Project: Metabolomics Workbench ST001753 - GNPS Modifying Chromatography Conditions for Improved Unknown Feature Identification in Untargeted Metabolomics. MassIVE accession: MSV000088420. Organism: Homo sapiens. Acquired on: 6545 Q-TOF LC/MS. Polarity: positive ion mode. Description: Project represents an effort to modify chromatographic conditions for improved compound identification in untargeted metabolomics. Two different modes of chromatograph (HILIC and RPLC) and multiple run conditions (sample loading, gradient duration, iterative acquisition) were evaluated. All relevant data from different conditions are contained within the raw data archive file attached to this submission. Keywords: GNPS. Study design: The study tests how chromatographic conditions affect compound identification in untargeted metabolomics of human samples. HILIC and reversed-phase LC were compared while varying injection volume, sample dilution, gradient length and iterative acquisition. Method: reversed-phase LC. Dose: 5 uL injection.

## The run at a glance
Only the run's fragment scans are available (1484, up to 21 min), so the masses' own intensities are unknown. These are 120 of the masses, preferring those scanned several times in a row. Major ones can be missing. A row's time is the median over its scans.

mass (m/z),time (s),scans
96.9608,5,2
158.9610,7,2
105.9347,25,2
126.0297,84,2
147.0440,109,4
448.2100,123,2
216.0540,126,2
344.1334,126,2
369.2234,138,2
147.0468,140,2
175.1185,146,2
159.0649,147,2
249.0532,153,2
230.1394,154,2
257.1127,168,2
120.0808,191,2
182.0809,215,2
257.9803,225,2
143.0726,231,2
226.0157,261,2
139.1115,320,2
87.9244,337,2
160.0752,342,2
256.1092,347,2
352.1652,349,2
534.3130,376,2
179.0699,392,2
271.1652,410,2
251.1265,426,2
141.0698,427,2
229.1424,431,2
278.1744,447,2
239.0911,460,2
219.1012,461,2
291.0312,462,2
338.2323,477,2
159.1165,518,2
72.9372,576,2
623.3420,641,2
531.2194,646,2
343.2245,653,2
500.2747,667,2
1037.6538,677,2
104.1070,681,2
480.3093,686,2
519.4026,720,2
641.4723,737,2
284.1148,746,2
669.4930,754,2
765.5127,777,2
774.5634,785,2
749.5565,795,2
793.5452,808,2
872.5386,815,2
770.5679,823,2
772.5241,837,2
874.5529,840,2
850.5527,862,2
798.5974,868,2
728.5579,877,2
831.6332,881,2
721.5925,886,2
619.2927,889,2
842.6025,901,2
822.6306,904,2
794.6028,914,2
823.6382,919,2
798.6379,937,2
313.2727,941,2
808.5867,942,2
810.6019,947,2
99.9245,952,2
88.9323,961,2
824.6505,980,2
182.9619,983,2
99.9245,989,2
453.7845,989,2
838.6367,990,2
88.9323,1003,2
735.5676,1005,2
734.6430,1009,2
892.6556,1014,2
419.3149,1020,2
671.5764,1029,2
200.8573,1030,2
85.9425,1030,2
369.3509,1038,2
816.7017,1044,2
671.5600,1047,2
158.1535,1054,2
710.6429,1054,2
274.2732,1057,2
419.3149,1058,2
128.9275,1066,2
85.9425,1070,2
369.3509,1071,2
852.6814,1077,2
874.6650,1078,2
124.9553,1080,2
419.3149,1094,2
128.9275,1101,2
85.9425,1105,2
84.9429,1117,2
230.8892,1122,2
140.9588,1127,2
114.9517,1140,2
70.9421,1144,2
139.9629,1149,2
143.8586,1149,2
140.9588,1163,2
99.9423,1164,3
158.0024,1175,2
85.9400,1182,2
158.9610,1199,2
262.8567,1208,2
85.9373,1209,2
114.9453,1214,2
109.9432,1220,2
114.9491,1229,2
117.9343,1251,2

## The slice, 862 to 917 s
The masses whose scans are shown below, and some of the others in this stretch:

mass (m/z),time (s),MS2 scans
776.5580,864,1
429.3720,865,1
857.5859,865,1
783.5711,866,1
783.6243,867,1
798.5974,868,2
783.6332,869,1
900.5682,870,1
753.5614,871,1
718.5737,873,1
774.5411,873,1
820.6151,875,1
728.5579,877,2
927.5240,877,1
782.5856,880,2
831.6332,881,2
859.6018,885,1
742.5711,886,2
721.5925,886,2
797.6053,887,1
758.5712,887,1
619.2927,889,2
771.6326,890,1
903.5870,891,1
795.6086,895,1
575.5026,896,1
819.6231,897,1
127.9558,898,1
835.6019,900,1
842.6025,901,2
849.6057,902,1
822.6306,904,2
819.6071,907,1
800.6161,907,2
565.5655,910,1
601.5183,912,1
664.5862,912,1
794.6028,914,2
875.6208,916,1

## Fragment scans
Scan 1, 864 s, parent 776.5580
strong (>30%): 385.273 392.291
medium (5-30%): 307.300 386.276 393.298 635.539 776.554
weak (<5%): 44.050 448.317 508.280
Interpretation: Likely formula C45H78NO7P ([M+H]+, ion C45H79NO7P+). (p = 0.96).
Annotated peaks: 44.050 C2H6N+; 307.300 C21H39O+; 385.273 C25H37O3+; 392.291 C20H43NO4P+; 393.298 C24H41O4+; 508.280 C27H43NO6P+; 635.539 C43H71O3+; 776.554 C45H79NO7P+ precursor

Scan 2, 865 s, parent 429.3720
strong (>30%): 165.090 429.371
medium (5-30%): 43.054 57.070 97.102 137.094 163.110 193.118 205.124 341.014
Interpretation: The ion is C29H49O2+. (p = 0.98).
Annotated peaks: 43.054 C3H7+; 57.070 C4H9+; 165.090 C10H13O2+; 429.371 C29H49O2+ precursor

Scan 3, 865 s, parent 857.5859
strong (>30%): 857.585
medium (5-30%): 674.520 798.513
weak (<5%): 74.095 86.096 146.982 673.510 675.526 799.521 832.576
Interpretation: Likely the lipid PC 40:6 (C48H84NO8P, [M+Na]+). The selected precursor is its M+1 isotope peak. (p = 0.81)

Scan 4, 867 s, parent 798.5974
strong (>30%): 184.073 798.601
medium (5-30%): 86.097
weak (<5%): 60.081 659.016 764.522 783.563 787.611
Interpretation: The ion is C45H85NO8P+. (p = 1.00). Class: Glycerophospholipids.
Annotated peaks: 86.097 C5H12N+; 184.073 C5H15NO4P+; 798.601 C45H85NO8P+ precursor

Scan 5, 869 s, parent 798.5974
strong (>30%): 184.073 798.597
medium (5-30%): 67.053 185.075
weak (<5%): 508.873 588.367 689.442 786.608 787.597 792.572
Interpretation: The ion is C45H85NO8P+. (p = 0.98). Class: Glycerophospholipids. This scan alone may not settle the call.
Annotated peaks: 67.053 C5H7+; 184.073 C5H15NO4P+; 798.597 C45H85NO8P+ precursor

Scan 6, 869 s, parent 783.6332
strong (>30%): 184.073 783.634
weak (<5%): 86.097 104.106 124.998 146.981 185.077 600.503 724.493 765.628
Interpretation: Lipid: SM 40:3;O2 (C45H87N2O6P, [M+H]+).
Annotated peaks: 184.073 C5H15NO4P+; 783.634 C45H88N2O6P+ precursor

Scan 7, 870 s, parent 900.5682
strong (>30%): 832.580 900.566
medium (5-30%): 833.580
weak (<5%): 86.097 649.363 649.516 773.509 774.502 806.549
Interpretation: Tentative composition C49H84NNaO10P+. This ion alone may not settle the call. (p = 0.57)

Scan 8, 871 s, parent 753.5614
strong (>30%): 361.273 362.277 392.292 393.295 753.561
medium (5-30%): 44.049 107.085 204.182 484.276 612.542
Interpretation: Tentative composition C43H79NO7P+. The selected precursor is its M+1 isotope peak.

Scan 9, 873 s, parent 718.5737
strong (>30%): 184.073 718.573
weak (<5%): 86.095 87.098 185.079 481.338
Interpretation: Level 3: PC O-32:1 | C40H80NO7P | [M+H]+. Sum composition; the individual chains are not resolved.
Annotated peaks: 184.073 C5H15NO4P+; 718.573 C40H81NO7P+ precursor

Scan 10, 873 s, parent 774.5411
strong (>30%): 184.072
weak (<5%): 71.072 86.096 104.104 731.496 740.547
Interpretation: Tentative composition C43H78NNaO7P+. (p = 0.90). Class: Glycerophospholipids. This ion alone may not settle the call.
Annotated peaks: 731.496 C41H73NaO7P+ (loss of C2H5N)

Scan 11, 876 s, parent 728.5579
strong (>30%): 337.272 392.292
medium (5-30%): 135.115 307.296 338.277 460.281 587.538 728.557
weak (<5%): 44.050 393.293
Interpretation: Likely formula C41H78NO7P ([M+H]+, ion C41H79NO7P+). (p = 0.97). Class: Glycerophospholipids.
Annotated peaks: 337.272 C21H37O3+; 392.292 C20H43NO4P+; 460.281 C23H43NO6P+; 587.538 C39H71O3+; 728.557 C41H79NO7P+ precursor

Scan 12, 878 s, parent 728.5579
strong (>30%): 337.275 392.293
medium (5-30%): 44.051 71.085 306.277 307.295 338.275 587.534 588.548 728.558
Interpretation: Likely formula C41H78NO7P ([M+H]+, ion C41H79NO7P+). (p = 0.94). Class: Glycerophospholipids.
Annotated peaks: 71.085 C5H11+; 306.277 C20H36NO+; 588.548 C35H75NO3P+; 728.558 C41H79NO7P+ precursor

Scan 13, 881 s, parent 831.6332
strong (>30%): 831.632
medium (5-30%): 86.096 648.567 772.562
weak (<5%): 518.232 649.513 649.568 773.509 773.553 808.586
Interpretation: Likely the lipid SM 42:4;O2 (C47H89N2O6P, [M+Na]+). (p = 0.89).
Annotated peaks: 86.096 C5H12N+; 772.562 C44H80NNaO6P+ (loss of C3H9N); 773.553 C43H79N2NaO6P+ (loss of C4H10); 831.632 C47H89N2NaO6P+ precursor

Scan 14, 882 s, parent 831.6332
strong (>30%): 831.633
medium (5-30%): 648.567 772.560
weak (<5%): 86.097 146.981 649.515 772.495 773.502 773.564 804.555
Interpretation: Likely the lipid SM 42:4;O2 (C47H89N2O6P, [M+Na]+). (p = 0.90).
Annotated peaks: 86.097 C5H12N+; 146.981 C2H5NaO4P+; 772.560 C44H80NNaO6P+ (loss of C3H9N); 831.633 C47H89N2NaO6P+ precursor

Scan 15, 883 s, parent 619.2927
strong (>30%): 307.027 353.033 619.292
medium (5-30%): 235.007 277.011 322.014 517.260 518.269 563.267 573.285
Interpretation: Neutral losses: CH2O2 to 573.285.

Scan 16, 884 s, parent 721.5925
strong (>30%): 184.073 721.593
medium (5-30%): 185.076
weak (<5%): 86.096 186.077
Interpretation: Likely the lipid PC O-32:0 (C40H82NO7P, [M+H]+). The selected precursor is its M+1 isotope peak. (p = 0.86)

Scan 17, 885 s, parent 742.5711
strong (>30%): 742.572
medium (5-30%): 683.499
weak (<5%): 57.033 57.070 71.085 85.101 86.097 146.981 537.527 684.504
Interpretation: Likely formula C42H80NO7P ([M+H]+, ion C42H81NO7P+). This scan alone may not settle the call. (p = 0.72).
Annotated peaks: 57.070 C4H9+; 71.085 C5H11+; 85.101 C6H13+; 86.097 C5H12N+; 537.527 C38H67N+•; 683.499 C39H72O7P+ (loss of C3H9N); 742.572 C42H81NO7P+ precursor

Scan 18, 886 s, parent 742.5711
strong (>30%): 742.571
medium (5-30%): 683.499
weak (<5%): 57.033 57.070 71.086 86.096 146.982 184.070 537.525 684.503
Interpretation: Likely formula C42H80NO7P ([M+H]+, ion C42H81NO7P+). This scan alone may not settle the call. (p = 0.71).
Annotated peaks: 57.033 C3H5O+; 57.070 C4H9+; 71.086 C5H11+; 86.096 C5H12N+; 537.525 C35H69O3+; 683.499 C39H72O7P+ (loss of C3H9N); 742.571 C42H81NO7P+ precursor

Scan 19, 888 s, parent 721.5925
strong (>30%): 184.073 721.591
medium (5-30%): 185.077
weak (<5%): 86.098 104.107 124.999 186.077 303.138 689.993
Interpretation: Likely the lipid PC O-32:0 (C40H82NO7P, [M+H]+). The selected precursor is its M+1 isotope peak. (p = 0.86)

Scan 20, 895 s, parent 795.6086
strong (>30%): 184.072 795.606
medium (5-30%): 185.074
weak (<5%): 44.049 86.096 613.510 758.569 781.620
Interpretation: Likely the lipid PC O-38:5 (C46H84NO7P, [M+H]+). The selected precursor is its M+1 isotope peak. (p = 0.90)

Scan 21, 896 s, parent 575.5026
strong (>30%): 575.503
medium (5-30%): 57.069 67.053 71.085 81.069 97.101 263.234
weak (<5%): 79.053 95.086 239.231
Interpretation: Tentative composition C37H67O4+.
Annotated peaks: 57.069 C4H9+; 71.085 C5H11+; 79.053 C6H7+; 81.069 C6H9+; 95.086 C7H11+; 97.101 C7H13+; 575.503 C37H67O4+ precursor

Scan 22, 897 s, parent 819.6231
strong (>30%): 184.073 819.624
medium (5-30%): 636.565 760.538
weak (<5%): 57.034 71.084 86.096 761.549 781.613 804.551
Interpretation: Tentative composition C44H88N2O9P+. (p = 0.61). Class: Glycerophospholipids.
Annotated peaks: 184.073 C5H15NO4P+; 636.565 C36H79NO5P+; 819.624 C44H88N2O9P+ precursor

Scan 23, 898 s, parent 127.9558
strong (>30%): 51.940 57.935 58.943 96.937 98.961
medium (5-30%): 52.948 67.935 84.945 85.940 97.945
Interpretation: Likely inorganic or metal-containing ion. (p = 0.80)

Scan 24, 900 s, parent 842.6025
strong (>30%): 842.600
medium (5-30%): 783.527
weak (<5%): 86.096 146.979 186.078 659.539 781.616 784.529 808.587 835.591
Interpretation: Likely the lipid PC O-40:6 (C48H86NO7P, [M+Na]+). (p = 0.81).
Annotated peaks: 86.096 C5H12N+; 783.527 C45H77NaO7P+ (loss of C3H9N); 842.600 C48H86NNaO7P+ precursor

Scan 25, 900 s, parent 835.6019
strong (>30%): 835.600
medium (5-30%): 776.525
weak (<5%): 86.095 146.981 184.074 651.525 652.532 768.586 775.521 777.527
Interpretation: Likely the lipid PC 40:6 (C48H84NO8P, [M+H]+). The selected precursor is its M+1 isotope peak. (p = 0.78)

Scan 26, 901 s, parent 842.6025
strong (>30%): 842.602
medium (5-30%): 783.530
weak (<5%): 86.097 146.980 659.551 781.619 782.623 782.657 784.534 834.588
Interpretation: Likely the lipid PC O-40:6 (C48H86NO7P, [M+Na]+). (p = 0.75).
Annotated peaks: 86.097 C5H12N+; 146.980 C2H5NaO4P+; 783.530 C45H77NaO7P+ (loss of C3H9N); 842.602 C48H86NNaO7P+ precursor

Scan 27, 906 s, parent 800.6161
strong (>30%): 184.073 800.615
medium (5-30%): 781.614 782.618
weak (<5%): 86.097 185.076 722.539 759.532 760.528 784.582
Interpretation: The ion is C45H87NO8P+. (p = 1.00). Class: Glycerophospholipids.
Annotated peaks: 86.097 C5H12N+; 184.073 C5H15NO4P+; 800.615 C45H87NO8P+ precursor

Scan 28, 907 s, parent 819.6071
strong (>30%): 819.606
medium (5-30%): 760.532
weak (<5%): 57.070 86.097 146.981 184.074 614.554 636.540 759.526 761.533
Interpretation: Neutral losses: C3H9N to 760.532. Low-mass fragments fit 86.097 C5H12N+, 57.070 C4H9+.

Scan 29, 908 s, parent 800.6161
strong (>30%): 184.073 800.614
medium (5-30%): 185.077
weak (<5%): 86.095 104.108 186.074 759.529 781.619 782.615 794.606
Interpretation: The ion is best explained as C45H87NO8P+.
Annotated peaks: 184.073 C5H15NO4P+; 800.614 C45H87NO8P+ precursor

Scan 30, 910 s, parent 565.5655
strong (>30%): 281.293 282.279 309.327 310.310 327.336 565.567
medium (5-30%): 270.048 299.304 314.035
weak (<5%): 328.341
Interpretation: [M+H]+ of C36H72N2O2; probably N-[2-(hexadecanoylamino)ethyl]octadecanamide, CCCCCCCCCCCCCCCCCC(=O)NCCNC(=O)CCCCCCCCCCCCCCC or a near isomer. (p = 0.71).
Annotated peaks: 281.293 C18H37N2+; 282.279 C18H36NO+; 299.304 C18H39N2O+; 309.327 C20H41N2+; 310.310 C20H40NO+; 327.336 C20H43N2O+; 565.567 C36H73N2O2+ precursor

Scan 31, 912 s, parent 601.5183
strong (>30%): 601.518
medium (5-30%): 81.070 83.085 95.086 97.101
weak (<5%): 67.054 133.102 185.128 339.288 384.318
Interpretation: Tentative composition C39H69O4+. (p = 0.75). Class: Glycerolipids.
Annotated peaks: 67.054 C5H7+; 81.070 C6H9+; 83.085 C6H11+; 95.086 C7H11+; 97.101 C7H13+; 133.102 C10H13+; 339.288 C21H39O3+; 601.518 C39H69O4+ precursor

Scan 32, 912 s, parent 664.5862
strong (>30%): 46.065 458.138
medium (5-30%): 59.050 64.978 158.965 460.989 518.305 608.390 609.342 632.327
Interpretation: Tentative composition C41H78NO5+. (p = 0.61).
Annotated peaks: 59.050 C3H7O+

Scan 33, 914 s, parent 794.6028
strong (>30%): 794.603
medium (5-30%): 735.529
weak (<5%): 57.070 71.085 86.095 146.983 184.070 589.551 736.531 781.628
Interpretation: Likely the lipid PC O-36:2 (C44H86NO7P, [M+Na]+). This scan alone may not settle the call. (p = 0.71).
Annotated peaks: 57.070 C4H9+; 71.085 C5H11+; 86.095 C5H12N+; 146.983 C4H4O4P+; 589.551 C37H74NaO3+; 735.529 C41H77NaO7P+ (loss of C3H9N); 794.603 C44H86NNaO7P+ precursor

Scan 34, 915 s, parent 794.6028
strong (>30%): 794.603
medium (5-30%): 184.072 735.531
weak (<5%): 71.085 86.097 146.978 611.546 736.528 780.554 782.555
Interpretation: Likely formula C44H86NO7P ([M+Na]+, ion C44H86NNaO7P+). (p = 0.77).
Annotated peaks: 71.085 C5H11+; 86.097 C5H12N+; 735.531 C41H77NaO7P+ (loss of C3H9N); 794.603 C44H86NNaO7P+ precursor

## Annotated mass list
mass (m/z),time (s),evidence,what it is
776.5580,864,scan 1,probably C45H78NO7P [M+H]+
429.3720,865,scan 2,C29H49O2+
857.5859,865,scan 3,perhaps an isotope peak of C48H84NNaO8P+
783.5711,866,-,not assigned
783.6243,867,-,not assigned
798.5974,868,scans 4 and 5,C45H85NO8P+
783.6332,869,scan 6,"SM 40:3;O2, C45H87N2O6P [M+H]+"
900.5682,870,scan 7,tentatively C49H84NNaO10P+
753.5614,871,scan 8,perhaps an isotope peak of C43H79NO7P+
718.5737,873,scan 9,"PC O-32:1, C40H80NO7P [M+H]+"
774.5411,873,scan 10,tentatively C43H78NNaO7P+
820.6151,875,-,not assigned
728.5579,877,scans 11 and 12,probably C41H78NO7P [M+H]+
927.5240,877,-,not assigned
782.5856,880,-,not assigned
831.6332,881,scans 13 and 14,"likely SM 42:4;O2, C47H89N2O6P [M+Na]+"
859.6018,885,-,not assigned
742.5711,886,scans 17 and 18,probably C42H80NO7P [M+H]+
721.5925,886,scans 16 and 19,perhaps an isotope peak of C40H83NO7P+
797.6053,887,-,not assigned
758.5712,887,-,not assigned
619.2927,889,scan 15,not assigned
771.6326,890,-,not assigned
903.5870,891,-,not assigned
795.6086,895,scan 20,perhaps an isotope peak of C46H85NO7P+
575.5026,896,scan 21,tentatively C37H67O4+
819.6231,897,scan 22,tentatively C44H88N2O9P+
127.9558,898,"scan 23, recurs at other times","probably an inorganic or metal-containing ion (perhaps background, or a peak's tail)"
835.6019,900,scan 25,perhaps an isotope peak of C48H85NO8P+
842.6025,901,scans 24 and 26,"likely PC O-40:6, C48H86NO7P [M+Na]+"
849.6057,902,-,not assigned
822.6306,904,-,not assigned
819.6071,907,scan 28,not assigned
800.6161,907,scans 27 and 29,C45H87NO8P+
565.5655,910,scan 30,"likely N-[2-(hexadecanoylamino)ethyl]octadecanamide or an isomer, C36H72N2O2 [M+H]+, usually a lab contaminant"
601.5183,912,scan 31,tentatively C39H69O4+
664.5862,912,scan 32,tentatively C41H78NO5+
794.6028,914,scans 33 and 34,"likely PC O-36:2, C44H86NO7P [M+Na]+"
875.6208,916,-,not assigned